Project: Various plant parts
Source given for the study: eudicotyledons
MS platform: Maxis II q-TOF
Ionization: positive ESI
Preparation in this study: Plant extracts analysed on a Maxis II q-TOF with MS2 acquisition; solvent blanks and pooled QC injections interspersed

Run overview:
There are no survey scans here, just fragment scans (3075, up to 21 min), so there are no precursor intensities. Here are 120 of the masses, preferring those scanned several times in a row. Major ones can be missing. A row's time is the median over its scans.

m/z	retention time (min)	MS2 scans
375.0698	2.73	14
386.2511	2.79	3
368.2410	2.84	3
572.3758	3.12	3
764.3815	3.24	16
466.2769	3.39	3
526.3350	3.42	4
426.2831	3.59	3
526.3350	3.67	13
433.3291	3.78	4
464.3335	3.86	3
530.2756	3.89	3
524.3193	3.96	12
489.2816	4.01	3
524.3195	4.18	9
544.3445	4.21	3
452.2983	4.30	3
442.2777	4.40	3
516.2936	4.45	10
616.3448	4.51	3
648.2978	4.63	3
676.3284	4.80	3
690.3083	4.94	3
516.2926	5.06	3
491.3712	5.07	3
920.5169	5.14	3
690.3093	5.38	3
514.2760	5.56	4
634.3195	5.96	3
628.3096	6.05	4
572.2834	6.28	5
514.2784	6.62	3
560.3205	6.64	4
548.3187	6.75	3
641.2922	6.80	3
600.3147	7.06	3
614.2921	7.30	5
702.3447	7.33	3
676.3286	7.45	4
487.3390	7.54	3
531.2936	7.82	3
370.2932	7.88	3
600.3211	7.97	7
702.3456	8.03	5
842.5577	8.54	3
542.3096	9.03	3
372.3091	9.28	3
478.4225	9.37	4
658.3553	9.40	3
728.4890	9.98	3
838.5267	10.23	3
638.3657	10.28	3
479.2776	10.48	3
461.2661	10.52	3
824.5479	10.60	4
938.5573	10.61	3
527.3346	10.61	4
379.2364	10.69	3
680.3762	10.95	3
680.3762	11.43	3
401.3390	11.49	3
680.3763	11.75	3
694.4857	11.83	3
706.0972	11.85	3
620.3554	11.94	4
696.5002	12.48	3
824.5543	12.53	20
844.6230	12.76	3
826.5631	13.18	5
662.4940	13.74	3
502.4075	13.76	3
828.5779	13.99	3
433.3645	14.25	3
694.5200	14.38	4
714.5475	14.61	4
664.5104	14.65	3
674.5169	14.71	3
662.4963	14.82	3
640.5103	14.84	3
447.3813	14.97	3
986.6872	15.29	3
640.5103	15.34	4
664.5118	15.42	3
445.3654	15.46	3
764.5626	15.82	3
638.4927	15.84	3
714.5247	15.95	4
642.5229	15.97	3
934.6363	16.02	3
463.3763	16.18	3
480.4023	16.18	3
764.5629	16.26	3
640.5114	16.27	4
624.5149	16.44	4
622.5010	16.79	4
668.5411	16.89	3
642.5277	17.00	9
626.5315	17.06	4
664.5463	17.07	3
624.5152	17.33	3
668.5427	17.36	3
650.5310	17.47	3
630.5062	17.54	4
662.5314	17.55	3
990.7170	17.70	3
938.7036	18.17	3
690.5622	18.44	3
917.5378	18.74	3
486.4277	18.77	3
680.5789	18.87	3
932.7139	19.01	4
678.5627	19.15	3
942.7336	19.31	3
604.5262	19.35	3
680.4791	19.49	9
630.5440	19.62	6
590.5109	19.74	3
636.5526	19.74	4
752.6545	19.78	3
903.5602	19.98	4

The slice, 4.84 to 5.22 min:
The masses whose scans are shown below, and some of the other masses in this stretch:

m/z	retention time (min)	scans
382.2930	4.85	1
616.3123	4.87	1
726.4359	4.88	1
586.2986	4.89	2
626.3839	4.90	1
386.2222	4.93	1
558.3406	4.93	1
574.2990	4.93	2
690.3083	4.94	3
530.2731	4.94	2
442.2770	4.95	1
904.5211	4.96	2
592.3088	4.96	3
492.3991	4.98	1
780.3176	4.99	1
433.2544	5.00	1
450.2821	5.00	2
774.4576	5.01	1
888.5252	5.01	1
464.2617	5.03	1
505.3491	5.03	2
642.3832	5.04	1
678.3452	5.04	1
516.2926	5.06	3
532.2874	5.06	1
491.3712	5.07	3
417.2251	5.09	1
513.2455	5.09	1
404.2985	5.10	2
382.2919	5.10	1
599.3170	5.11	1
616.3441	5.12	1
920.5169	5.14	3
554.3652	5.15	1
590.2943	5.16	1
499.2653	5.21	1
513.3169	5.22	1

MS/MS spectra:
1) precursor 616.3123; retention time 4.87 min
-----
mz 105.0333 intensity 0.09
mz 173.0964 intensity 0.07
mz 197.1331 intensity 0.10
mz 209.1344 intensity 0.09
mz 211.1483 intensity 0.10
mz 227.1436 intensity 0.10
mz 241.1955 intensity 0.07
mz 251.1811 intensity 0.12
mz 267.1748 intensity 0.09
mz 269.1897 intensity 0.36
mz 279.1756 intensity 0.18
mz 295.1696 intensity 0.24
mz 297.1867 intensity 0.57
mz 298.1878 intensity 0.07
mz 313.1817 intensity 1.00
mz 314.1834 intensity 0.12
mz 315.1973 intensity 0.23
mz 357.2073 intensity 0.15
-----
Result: The ion is C33H46NO10+.
Peak assignments: 357.2073: C25H27NO+• | 315.1973: C23H25N+• | 313.1817: C23H23N+• | 295.1696: C20H23O2+ | 269.1897: C19H25O+ | 267.1748: C19H23O+ | 241.1955: C18H25+ | 227.1436: C16H19O+ | 211.1483: C16H19+ | 197.1331: C15H17+ | 173.0964: C12H13O+ | 105.0333: C7H5O+

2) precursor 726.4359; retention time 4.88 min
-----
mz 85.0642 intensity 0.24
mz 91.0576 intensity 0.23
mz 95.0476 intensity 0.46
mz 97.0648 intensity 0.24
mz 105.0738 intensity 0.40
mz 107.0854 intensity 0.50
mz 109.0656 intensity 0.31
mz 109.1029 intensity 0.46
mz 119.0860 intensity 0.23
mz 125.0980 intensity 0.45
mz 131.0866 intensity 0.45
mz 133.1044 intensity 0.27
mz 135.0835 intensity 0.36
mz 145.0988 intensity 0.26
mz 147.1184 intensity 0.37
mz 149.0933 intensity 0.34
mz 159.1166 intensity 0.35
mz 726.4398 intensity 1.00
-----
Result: By mass alone: 119.0860 C9H11+, 107.0854 C8H11+, 97.0648 C6H9O+. No formula scored well. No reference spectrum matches.

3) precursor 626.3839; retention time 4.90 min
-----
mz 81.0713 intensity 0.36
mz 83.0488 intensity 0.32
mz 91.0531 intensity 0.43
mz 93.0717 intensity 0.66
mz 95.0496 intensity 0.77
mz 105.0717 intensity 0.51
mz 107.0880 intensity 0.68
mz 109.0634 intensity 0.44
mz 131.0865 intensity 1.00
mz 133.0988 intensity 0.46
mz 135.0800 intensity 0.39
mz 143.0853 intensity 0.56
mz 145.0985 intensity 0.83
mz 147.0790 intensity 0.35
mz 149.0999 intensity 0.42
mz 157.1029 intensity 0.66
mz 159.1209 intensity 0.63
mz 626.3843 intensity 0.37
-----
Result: Best ion formula, uncertain: C33H56NO10+.

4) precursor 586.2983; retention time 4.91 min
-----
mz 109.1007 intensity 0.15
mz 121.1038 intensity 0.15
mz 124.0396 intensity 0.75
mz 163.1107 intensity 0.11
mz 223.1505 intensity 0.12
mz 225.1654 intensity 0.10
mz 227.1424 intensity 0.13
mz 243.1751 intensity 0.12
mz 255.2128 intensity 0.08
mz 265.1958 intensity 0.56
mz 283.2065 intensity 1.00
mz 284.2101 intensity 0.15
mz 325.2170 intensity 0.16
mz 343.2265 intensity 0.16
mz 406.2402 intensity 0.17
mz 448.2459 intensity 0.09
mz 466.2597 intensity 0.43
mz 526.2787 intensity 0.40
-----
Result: Losses from the precursor: C2H4O2 to 526.2787, C6H12O6 to 406.2402. By mass alone: 124.0396 C6H6NO2+, 109.1007 C8H13+. Ranked ion formulas (unconfirmed): C27H49NNaO9S+ 0.12. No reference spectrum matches.

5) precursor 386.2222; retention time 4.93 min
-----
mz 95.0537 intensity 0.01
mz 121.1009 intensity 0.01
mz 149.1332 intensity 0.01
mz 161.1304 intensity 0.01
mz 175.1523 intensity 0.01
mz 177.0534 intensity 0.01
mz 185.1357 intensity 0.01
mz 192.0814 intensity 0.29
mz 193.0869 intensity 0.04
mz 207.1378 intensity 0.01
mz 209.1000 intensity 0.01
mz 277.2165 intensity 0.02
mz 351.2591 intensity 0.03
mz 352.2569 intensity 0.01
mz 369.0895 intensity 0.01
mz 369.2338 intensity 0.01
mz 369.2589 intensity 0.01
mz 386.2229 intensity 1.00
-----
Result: Best ion formula, uncertain: C25H28N3O+. A better scan would help confirm this.
Peak assignments: 386.2229: C25H28N3O+ (precursor) | 192.0814: C14H10N+ (C11H18N2O lost)
Structure candidates for C25H27N3O [M+H]+, most likely first: CCCCC1=NC2(CCCC2)C(=O)N1Cc1ccc(-c2ccccc2C#N)cc1 0.25 | something else 0.75

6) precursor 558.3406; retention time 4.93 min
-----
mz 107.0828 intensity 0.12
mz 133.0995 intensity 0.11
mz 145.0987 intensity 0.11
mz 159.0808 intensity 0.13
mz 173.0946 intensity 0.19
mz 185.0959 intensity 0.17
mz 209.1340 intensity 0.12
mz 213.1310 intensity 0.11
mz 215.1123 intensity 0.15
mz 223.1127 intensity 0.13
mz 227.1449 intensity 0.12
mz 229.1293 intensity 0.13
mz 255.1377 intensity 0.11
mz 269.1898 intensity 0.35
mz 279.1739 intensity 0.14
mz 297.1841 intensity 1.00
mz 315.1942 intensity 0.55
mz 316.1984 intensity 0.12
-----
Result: No formula scored well. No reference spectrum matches.

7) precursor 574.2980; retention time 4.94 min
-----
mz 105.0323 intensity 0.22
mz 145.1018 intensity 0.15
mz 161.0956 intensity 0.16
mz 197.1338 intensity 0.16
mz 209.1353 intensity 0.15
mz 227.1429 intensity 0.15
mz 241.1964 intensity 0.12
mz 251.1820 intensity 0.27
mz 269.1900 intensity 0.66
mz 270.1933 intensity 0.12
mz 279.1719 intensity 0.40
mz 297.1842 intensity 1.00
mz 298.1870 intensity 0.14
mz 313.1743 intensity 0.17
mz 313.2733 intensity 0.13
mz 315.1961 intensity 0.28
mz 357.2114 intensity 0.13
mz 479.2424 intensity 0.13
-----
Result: C31H44NO9+; most likely C31H40O9 as [M+NH4]+. No structure assigned.
Peak assignments: 479.2424: C29H35O6+ | 357.2114: C15H33O9+ | 315.1961: C20H27O3+ | 313.2733: C19H37O3+ | 297.1842: C20H25O2+ | 279.1719: C20H23O+ | 269.1900: C19H25O+ | 227.1429: C16H19O+ | 161.0956: C11H13O+ | 105.0323: C7H5O+
Structure candidates for C31H40O9 [M+NH4]+, most likely first: CC(=O)OC1CC(O)C(C)=CC2C(OC(=O)c3ccccc3)C(C)CC2(OC(C)=O)C(=O)C(C)=CC(O)C1(C)C 0.22 | something else 0.78

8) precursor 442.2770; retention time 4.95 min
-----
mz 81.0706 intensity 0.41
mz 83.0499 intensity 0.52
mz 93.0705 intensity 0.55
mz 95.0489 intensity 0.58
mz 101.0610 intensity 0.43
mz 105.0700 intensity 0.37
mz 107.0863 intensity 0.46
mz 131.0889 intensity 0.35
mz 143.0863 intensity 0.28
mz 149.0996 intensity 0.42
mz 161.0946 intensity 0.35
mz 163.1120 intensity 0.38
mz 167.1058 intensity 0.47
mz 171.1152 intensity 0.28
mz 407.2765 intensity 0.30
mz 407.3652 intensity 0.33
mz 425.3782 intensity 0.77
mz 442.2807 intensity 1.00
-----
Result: The ion is C23H40NO7+.

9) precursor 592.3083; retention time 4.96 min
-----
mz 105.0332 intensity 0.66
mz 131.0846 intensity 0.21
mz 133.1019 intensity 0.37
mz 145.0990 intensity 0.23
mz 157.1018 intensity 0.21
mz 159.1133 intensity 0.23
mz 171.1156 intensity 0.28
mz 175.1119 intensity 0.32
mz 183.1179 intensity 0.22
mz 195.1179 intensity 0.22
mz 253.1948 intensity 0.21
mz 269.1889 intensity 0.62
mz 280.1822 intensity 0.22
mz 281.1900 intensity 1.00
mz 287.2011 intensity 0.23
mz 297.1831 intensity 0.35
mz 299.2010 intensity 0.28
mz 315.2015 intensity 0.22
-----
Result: By mass alone: 171.1156 C13H15+, 131.0846 C10H11+. No formula scored well. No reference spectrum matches.

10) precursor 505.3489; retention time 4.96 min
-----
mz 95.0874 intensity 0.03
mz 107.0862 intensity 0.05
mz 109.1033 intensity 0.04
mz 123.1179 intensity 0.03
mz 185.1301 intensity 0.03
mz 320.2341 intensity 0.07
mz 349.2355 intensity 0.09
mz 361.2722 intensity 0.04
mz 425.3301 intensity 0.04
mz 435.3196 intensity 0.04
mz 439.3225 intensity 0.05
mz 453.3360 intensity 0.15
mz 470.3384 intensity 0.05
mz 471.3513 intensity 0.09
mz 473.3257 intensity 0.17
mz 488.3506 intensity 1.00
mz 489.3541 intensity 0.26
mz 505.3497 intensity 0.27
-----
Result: C30H49O6+; most likely C30H48O6 as [M+H]+. No structure assigned.
Peak assignments: 505.3497: C30H49O6+ (precursor) | 488.3506: C30H48O5+• | 473.3257: C29H45O5+ (CH4O lost) | 349.2355: C21H33O4+ (C9H16O2 lost) | 107.0862: C8H11+

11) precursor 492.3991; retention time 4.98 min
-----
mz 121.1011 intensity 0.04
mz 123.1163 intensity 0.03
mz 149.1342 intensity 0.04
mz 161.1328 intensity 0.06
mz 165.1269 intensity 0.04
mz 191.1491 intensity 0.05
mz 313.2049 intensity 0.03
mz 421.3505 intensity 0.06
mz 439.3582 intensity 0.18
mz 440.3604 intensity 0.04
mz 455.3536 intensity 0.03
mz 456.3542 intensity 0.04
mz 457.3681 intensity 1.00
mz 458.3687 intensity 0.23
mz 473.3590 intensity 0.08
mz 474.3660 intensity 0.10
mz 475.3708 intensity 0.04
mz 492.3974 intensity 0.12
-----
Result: Ranked ion formulas (unconfirmed): C30H54NO4+ 0.22. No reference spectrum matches.

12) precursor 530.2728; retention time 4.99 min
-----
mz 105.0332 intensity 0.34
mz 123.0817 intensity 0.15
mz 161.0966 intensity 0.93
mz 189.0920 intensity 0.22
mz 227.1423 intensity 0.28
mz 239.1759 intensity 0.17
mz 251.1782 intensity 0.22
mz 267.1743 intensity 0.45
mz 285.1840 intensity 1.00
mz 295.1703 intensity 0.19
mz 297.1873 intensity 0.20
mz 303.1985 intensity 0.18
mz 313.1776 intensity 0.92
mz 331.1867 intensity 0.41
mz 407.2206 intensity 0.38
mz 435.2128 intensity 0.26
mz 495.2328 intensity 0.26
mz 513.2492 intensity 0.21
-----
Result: Losses from the precursor: NH3 to 513.2492. No formula scored well. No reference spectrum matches.

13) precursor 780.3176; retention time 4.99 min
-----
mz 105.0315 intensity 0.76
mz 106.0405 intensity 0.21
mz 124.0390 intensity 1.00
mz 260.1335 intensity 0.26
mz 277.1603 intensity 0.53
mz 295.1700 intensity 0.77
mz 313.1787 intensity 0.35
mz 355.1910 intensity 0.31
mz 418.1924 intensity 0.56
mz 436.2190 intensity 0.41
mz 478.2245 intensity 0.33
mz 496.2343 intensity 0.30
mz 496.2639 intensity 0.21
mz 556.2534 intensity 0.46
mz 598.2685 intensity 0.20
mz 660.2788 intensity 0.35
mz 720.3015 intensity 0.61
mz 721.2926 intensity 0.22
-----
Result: C41H50NO14+; most likely C41H49NO14 as [M+H]+. No structure assigned.
Peak assignments: 720.3015: C39H46NO12+ (C2H4O2 lost) | 660.2788: C37H42NO10+ (C4H8O4 lost) | 598.2685: C40H38O5+• | 556.2534: C30H38NO9+ | 496.2639: C26H40O9+• | 496.2343: C28H34NO7+ | 436.2190: C19H34NO10+ | 418.1924: C15H32NO12+ | 355.1910: C22H27O4+ | 313.1787: C20H25O3+ | 295.1700: C20H23O2+ | 124.0390: C6H6NO2+ | 106.0405: C7H6O+•
Structure candidates for C41H49NO14 [M+H]+, most likely first: Jatrophane 5, C=C1C(OC(C)=O)C(O)C(OC(=O)c2cccnc2)C(C)(C)C=CC(C)C(OC(C)=O)C2(O)CC(C)(OC(C)=O)C(OC(=O)c3ccccc3)C2C1OC(C)=O 0.38 | something else 0.62

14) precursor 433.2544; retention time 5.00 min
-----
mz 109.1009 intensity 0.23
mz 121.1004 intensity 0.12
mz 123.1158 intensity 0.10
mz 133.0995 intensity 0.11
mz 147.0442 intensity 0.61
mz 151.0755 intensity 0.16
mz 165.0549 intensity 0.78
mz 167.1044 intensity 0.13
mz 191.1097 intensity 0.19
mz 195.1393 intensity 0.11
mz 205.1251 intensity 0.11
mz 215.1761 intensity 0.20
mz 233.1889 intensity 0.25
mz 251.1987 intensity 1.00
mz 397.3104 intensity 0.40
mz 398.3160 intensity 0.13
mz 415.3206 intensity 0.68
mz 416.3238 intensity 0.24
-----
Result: The ion is C25H37O6+. This ion alone may not settle the call.
Peak assignments: 251.1987: C16H27O2+ (C9H10O4 lost) | 233.1889: C16H25O+ | 165.0549: C9H9O3+ | 151.0755: C9H11O2+ | 147.0442: C9H7O2+ | 123.1158: C9H15+ | 109.1009: C8H13+

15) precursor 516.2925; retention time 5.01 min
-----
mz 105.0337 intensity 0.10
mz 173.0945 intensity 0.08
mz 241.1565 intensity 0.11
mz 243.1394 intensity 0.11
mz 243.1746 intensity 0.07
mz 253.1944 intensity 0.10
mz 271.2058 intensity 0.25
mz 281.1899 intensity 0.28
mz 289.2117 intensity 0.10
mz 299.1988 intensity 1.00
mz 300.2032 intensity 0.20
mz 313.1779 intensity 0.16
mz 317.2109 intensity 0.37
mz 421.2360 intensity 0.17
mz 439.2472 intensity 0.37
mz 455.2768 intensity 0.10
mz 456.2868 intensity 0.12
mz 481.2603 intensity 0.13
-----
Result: C29H42NO7+; most likely C29H38O7 as [M+NH4]+. No structure assigned.
Peak assignments: 456.2868: C28H40O5+• | 455.2768: C28H39O5+ (CH3NO2 lost) | 439.2472: C27H35O5+ (C2H7NO2 lost) | 421.2360: C27H33O4+ | 317.2109: C20H29O3+ (C9H13NO4 lost) | 313.1779: C20H25O3+ | 299.1988: C20H27O2+ | 281.1899: C20H25O+ | 271.2058: C19H27O+ | 253.1944: C19H25+ | 243.1746: C17H23O+ | 241.1565: C17H21O+ | 173.0945: C12H13O+ | 105.0337: C7H5O+

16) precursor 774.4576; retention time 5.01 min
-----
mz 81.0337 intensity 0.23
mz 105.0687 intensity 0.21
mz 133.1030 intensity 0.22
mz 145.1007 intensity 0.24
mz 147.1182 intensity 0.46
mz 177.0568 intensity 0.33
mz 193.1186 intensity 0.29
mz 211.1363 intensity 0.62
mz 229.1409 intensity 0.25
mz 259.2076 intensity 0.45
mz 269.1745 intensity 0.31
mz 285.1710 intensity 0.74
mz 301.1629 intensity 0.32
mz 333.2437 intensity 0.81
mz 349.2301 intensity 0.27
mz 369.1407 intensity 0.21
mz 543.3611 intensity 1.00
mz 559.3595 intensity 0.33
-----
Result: By mass alone: 105.0687 C8H9+, 81.0337 C5H5O+. No formula scored well. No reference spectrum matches.

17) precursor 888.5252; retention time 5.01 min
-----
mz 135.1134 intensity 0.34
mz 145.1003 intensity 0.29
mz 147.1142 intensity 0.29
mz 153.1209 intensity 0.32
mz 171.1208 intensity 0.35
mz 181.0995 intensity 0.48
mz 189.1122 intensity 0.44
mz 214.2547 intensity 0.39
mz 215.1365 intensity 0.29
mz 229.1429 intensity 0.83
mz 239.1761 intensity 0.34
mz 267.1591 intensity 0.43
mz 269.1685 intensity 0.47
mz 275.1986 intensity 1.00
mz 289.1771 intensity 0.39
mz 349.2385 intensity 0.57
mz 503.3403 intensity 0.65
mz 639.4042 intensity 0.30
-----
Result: No formula scored well. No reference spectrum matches.

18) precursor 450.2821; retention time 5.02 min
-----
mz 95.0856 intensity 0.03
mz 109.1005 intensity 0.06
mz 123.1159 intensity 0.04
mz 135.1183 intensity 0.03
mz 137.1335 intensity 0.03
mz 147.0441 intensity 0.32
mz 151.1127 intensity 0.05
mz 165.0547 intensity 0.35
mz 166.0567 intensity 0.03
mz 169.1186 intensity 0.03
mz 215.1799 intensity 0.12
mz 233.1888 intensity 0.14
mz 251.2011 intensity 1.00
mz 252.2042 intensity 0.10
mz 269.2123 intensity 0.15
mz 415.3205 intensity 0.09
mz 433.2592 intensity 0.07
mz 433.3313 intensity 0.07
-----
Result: C25H40NO6+; most likely C25H36O6 as [M+NH4]+. No structure assigned.
Peak assignments: 433.2592: C25H37O6+ (NH3 lost) | 269.2123: C19H27N+• | 251.2011: C16H27O2+ (C9H13NO4 lost) | 233.1888: C16H25O+ | 215.1799: C16H23+ | 165.0547: C9H9O3+ | 147.0441: C9H7O2+ | 109.1005: C8H13+

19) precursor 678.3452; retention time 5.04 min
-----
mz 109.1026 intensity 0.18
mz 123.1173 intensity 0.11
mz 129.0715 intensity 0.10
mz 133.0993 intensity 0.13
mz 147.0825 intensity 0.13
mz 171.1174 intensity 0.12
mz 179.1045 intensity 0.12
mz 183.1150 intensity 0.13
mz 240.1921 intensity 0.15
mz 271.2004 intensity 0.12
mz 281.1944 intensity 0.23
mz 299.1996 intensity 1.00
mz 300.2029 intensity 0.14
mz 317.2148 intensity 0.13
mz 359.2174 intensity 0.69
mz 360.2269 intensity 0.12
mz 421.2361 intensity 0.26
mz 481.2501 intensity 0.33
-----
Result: By mass alone: 171.1174 C13H15+, 123.1173 C9H15+. No formula scored well. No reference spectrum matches.

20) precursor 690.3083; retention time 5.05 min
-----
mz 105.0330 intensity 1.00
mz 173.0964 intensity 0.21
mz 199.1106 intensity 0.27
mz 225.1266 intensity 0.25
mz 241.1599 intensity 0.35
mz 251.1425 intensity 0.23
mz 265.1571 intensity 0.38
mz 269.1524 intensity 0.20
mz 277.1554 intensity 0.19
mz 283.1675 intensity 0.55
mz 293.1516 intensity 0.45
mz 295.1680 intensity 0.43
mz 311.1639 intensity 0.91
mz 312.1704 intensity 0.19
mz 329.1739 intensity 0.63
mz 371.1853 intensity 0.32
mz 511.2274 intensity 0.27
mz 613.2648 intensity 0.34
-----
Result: The ion is C35H48NO13+.
Peak assignments: 613.2648: C33H41O11+ (C2H7NO2 lost) | 511.2274: C21H37NO13+• | 371.1853: C22H27O5+ | 329.1739: C20H25O4+ | 312.1704: C20H24O3+• | 311.1639: C20H23O3+ | 295.1680: C20H23O2+ | 293.1516: C20H21O2+ | 283.1675: C19H23O2+ | 269.1524: C18H21O2+ | 265.1571: C19H21O+ | 251.1425: C18H19O+ | 225.1266: C16H17O+ | 199.1106: C14H15O+ | 173.0964: C12H13O+ | 105.0330: C7H5O+

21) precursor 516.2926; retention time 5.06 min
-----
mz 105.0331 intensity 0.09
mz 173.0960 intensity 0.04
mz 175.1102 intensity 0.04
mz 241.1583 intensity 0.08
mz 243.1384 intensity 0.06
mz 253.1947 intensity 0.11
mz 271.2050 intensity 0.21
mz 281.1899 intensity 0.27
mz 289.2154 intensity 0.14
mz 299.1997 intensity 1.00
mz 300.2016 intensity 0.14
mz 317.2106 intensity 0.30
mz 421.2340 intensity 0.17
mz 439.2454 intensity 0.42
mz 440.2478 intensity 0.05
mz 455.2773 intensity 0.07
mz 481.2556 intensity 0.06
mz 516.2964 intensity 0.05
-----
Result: C29H42NO7+; most likely C29H38O7 as [M+NH4]+. No structure assigned.
Peak assignments: 516.2964: C29H42NO7+ (precursor) | 481.2556: C29H37O6+ (H2O + NH3 lost) | 455.2773: C28H39O5+ (CH3NO2 lost) | 439.2454: C27H35O5+ (C2H7NO2 lost) | 421.2340: C27H33O4+ | 317.2106: C20H29O3+ (C9H13NO4 lost) | 299.1997: C20H27O2+ | 289.2154: C19H29O2+ | 281.1899: C20H25O+ | 271.2050: C19H27O+ | 253.1947: C19H25+ | 243.1384: C16H19O2+ | 241.1583: C17H21O+ | 175.1102: C12H15O+ | 173.0960: C12H13O+ | 105.0331: C7H5O+

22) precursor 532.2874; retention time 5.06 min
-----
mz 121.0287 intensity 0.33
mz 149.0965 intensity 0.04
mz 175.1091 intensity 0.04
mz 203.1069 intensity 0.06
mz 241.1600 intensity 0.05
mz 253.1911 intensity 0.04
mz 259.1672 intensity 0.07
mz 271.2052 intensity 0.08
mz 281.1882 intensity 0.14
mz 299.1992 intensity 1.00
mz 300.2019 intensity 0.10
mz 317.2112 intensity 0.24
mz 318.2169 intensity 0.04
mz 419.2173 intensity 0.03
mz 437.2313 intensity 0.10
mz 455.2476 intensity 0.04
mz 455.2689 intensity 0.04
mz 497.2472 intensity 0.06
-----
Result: C29H42NO8+; most likely C29H38O8 as [M+NH4]+. No structure assigned.
Peak assignments: 437.2313: C27H33O5+ | 317.2112: C20H29O3+ | 299.1992: C20H27O2+ | 281.1882: C20H25O+ | 271.2052: C19H27O+ | 259.1672: C17H23O2+ | 203.1069: C13H15O2+ | 149.0965: C10H13O+ | 121.0287: C7H5O2+

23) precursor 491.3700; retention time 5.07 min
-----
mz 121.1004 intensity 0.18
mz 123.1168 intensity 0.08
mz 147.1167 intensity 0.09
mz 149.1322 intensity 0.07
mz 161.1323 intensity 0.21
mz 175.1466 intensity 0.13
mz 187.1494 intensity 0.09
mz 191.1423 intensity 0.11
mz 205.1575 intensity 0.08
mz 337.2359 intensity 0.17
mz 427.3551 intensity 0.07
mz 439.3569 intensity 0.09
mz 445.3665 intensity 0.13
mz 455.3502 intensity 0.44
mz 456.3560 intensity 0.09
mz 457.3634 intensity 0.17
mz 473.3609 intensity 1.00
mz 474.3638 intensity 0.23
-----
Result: Best ion formula, uncertain: C30H51O5+.
Peak assignments: 473.3609: C30H49O4+ (H2O lost) | 455.3502: C30H47O3+ (2 H2O lost) | 445.3665: C29H49O3+ (CH2O2 lost) | 427.3551: C29H47O2+ (CH2O2 + H2O lost) | 337.2359: C20H33O4+ (C10H18O lost) | 205.1575: C14H21O+ | 191.1423: C13H19O+ | 175.1466: C13H19+ | 149.1322: C11H17+ | 123.1168: C9H15+

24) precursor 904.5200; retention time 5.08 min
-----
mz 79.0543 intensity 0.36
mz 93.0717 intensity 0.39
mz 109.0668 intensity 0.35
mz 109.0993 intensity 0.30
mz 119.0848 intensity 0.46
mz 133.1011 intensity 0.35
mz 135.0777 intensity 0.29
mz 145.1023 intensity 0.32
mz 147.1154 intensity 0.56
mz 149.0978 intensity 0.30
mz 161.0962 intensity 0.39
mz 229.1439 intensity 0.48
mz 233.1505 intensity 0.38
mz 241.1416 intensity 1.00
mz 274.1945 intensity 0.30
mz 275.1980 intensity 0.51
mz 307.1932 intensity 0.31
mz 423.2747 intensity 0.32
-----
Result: Best ion formula, uncertain: C45H78NO17+.

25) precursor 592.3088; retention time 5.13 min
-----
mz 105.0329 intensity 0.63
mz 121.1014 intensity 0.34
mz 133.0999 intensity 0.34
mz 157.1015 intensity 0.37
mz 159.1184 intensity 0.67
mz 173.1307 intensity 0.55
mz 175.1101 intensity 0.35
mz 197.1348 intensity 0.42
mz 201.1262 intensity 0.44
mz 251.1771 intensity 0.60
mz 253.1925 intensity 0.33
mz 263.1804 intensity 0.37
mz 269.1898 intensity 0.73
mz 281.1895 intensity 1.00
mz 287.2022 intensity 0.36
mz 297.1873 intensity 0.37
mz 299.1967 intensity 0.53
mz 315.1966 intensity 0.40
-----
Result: The ion is C31H46NO10+. A better scan would help confirm this.
Peak assignments: 281.1895: C20H25O+ | 269.1898: C19H25O+ | 251.1771: C19H23+ | 201.1262: C14H17O+ | 157.1015: C12H13+ | 105.0329: C7H5O+

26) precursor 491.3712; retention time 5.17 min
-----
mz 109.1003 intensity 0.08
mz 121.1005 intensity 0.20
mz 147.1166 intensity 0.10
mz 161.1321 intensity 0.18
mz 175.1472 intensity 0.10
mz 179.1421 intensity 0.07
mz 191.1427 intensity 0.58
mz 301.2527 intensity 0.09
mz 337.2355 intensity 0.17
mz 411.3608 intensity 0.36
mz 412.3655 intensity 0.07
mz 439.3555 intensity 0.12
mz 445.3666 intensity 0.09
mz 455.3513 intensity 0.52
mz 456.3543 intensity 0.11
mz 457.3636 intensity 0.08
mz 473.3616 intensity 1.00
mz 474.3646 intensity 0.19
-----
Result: Best ion formula, uncertain: C30H51O5+.
Peak assignments: 473.3616: C30H49O4+ (H2O lost) | 455.3513: C30H47O3+ (2 H2O lost) | 445.3666: C29H49O3+ (CH2O2 lost) | 411.3608: C29H47O+ (CH4O4 lost) | 337.2355: C20H33O4+ (C10H18O lost) | 301.2527: C21H33O+ (C9H18O4 lost) | 191.1427: C13H19O+ | 179.1421: C12H19O+ | 175.1472: C13H19+ | 109.1003: C8H13+

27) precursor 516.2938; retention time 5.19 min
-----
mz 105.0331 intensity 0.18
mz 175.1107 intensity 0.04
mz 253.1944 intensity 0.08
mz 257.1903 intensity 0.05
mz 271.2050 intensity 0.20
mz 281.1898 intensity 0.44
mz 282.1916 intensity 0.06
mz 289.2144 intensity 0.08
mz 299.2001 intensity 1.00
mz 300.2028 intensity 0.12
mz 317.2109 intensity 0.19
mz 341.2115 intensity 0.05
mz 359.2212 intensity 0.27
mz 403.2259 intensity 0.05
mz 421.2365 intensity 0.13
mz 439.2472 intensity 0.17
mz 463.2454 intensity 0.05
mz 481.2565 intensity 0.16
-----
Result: C29H42NO7+; most likely C29H38O7 as [M+NH4]+. No structure assigned.
Peak assignments: 481.2565: C29H37O6+ (H2O + NH3 lost) | 463.2454: C29H35O5+ (2 H2O + NH3 lost) | 439.2472: C27H35O5+ (C2H7NO2 lost) | 421.2365: C27H33O4+ | 403.2259: C27H31O3+ | 359.2212: C22H31O4+ (C7H11NO3 lost) | 341.2115: C22H29O3+ (C7H13NO4 lost) | 317.2109: C20H29O3+ (C9H13NO4 lost) | 299.2001: C20H27O2+ | 289.2144: C19H29O2+ | 281.1898: C20H25O+ | 271.2050: C19H27O+ | 257.1903: C18H25O+ | 253.1944: C19H25+ | 175.1107: C12H15O+ | 105.0331: C7H5O+

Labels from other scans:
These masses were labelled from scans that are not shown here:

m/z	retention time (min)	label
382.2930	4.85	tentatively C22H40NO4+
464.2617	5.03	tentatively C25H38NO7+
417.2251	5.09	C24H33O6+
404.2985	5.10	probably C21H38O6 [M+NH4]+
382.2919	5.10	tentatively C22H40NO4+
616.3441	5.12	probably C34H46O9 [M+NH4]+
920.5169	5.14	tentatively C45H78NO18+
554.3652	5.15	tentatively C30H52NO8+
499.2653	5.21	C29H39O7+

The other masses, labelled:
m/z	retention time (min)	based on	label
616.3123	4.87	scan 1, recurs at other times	C33H46NO10+ (perhaps background, or a peak's tail)
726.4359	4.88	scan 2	not assigned
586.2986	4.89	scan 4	not assigned
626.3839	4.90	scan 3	tentatively C33H56NO10+
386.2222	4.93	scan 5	tentatively C25H28N3O+
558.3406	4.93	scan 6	not assigned
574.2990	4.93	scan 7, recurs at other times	probably C31H40O9 [M+NH4]+ (perhaps background, or a peak's tail)
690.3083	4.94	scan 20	C35H48NO13+
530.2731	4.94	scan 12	not assigned
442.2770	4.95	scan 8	probably C23H40NO7+
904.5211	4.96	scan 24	tentatively C45H78NO17+
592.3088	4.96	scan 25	probably C31H46NO10+
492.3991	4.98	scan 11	not assigned
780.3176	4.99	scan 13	probably C41H49NO14 [M+H]+
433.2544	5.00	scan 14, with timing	probably [M+H]+ of the molecule that gives 450.2821 (C25H36O6)
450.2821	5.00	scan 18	probably C25H36O6 [M+NH4]+
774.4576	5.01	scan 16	not assigned
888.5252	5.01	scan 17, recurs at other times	not assigned (perhaps background, or a peak's tail)
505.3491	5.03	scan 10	probably C30H48O6 [M+H]+
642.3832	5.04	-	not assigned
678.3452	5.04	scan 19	not assigned
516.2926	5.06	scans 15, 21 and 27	probably C29H38O7 [M+NH4]+
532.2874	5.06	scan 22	probably C29H38O8 [M+NH4]+
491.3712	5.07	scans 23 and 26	tentatively C30H51O5+
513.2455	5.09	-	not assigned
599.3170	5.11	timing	probably [M+H]+ of the molecule that gives 616.3441 (C34H46O9)
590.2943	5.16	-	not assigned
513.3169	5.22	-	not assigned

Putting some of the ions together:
- At 5.00 min, 2 masses probably come from one molecule, C25H36O6: 450.2821 [M+NH4]+ and 433.2544 [M+H]+.
- At 5.12 min, 2 masses probably come from one molecule, C34H46O9: 616.3441 [M+NH4]+ and 599.3170 [M+H]+.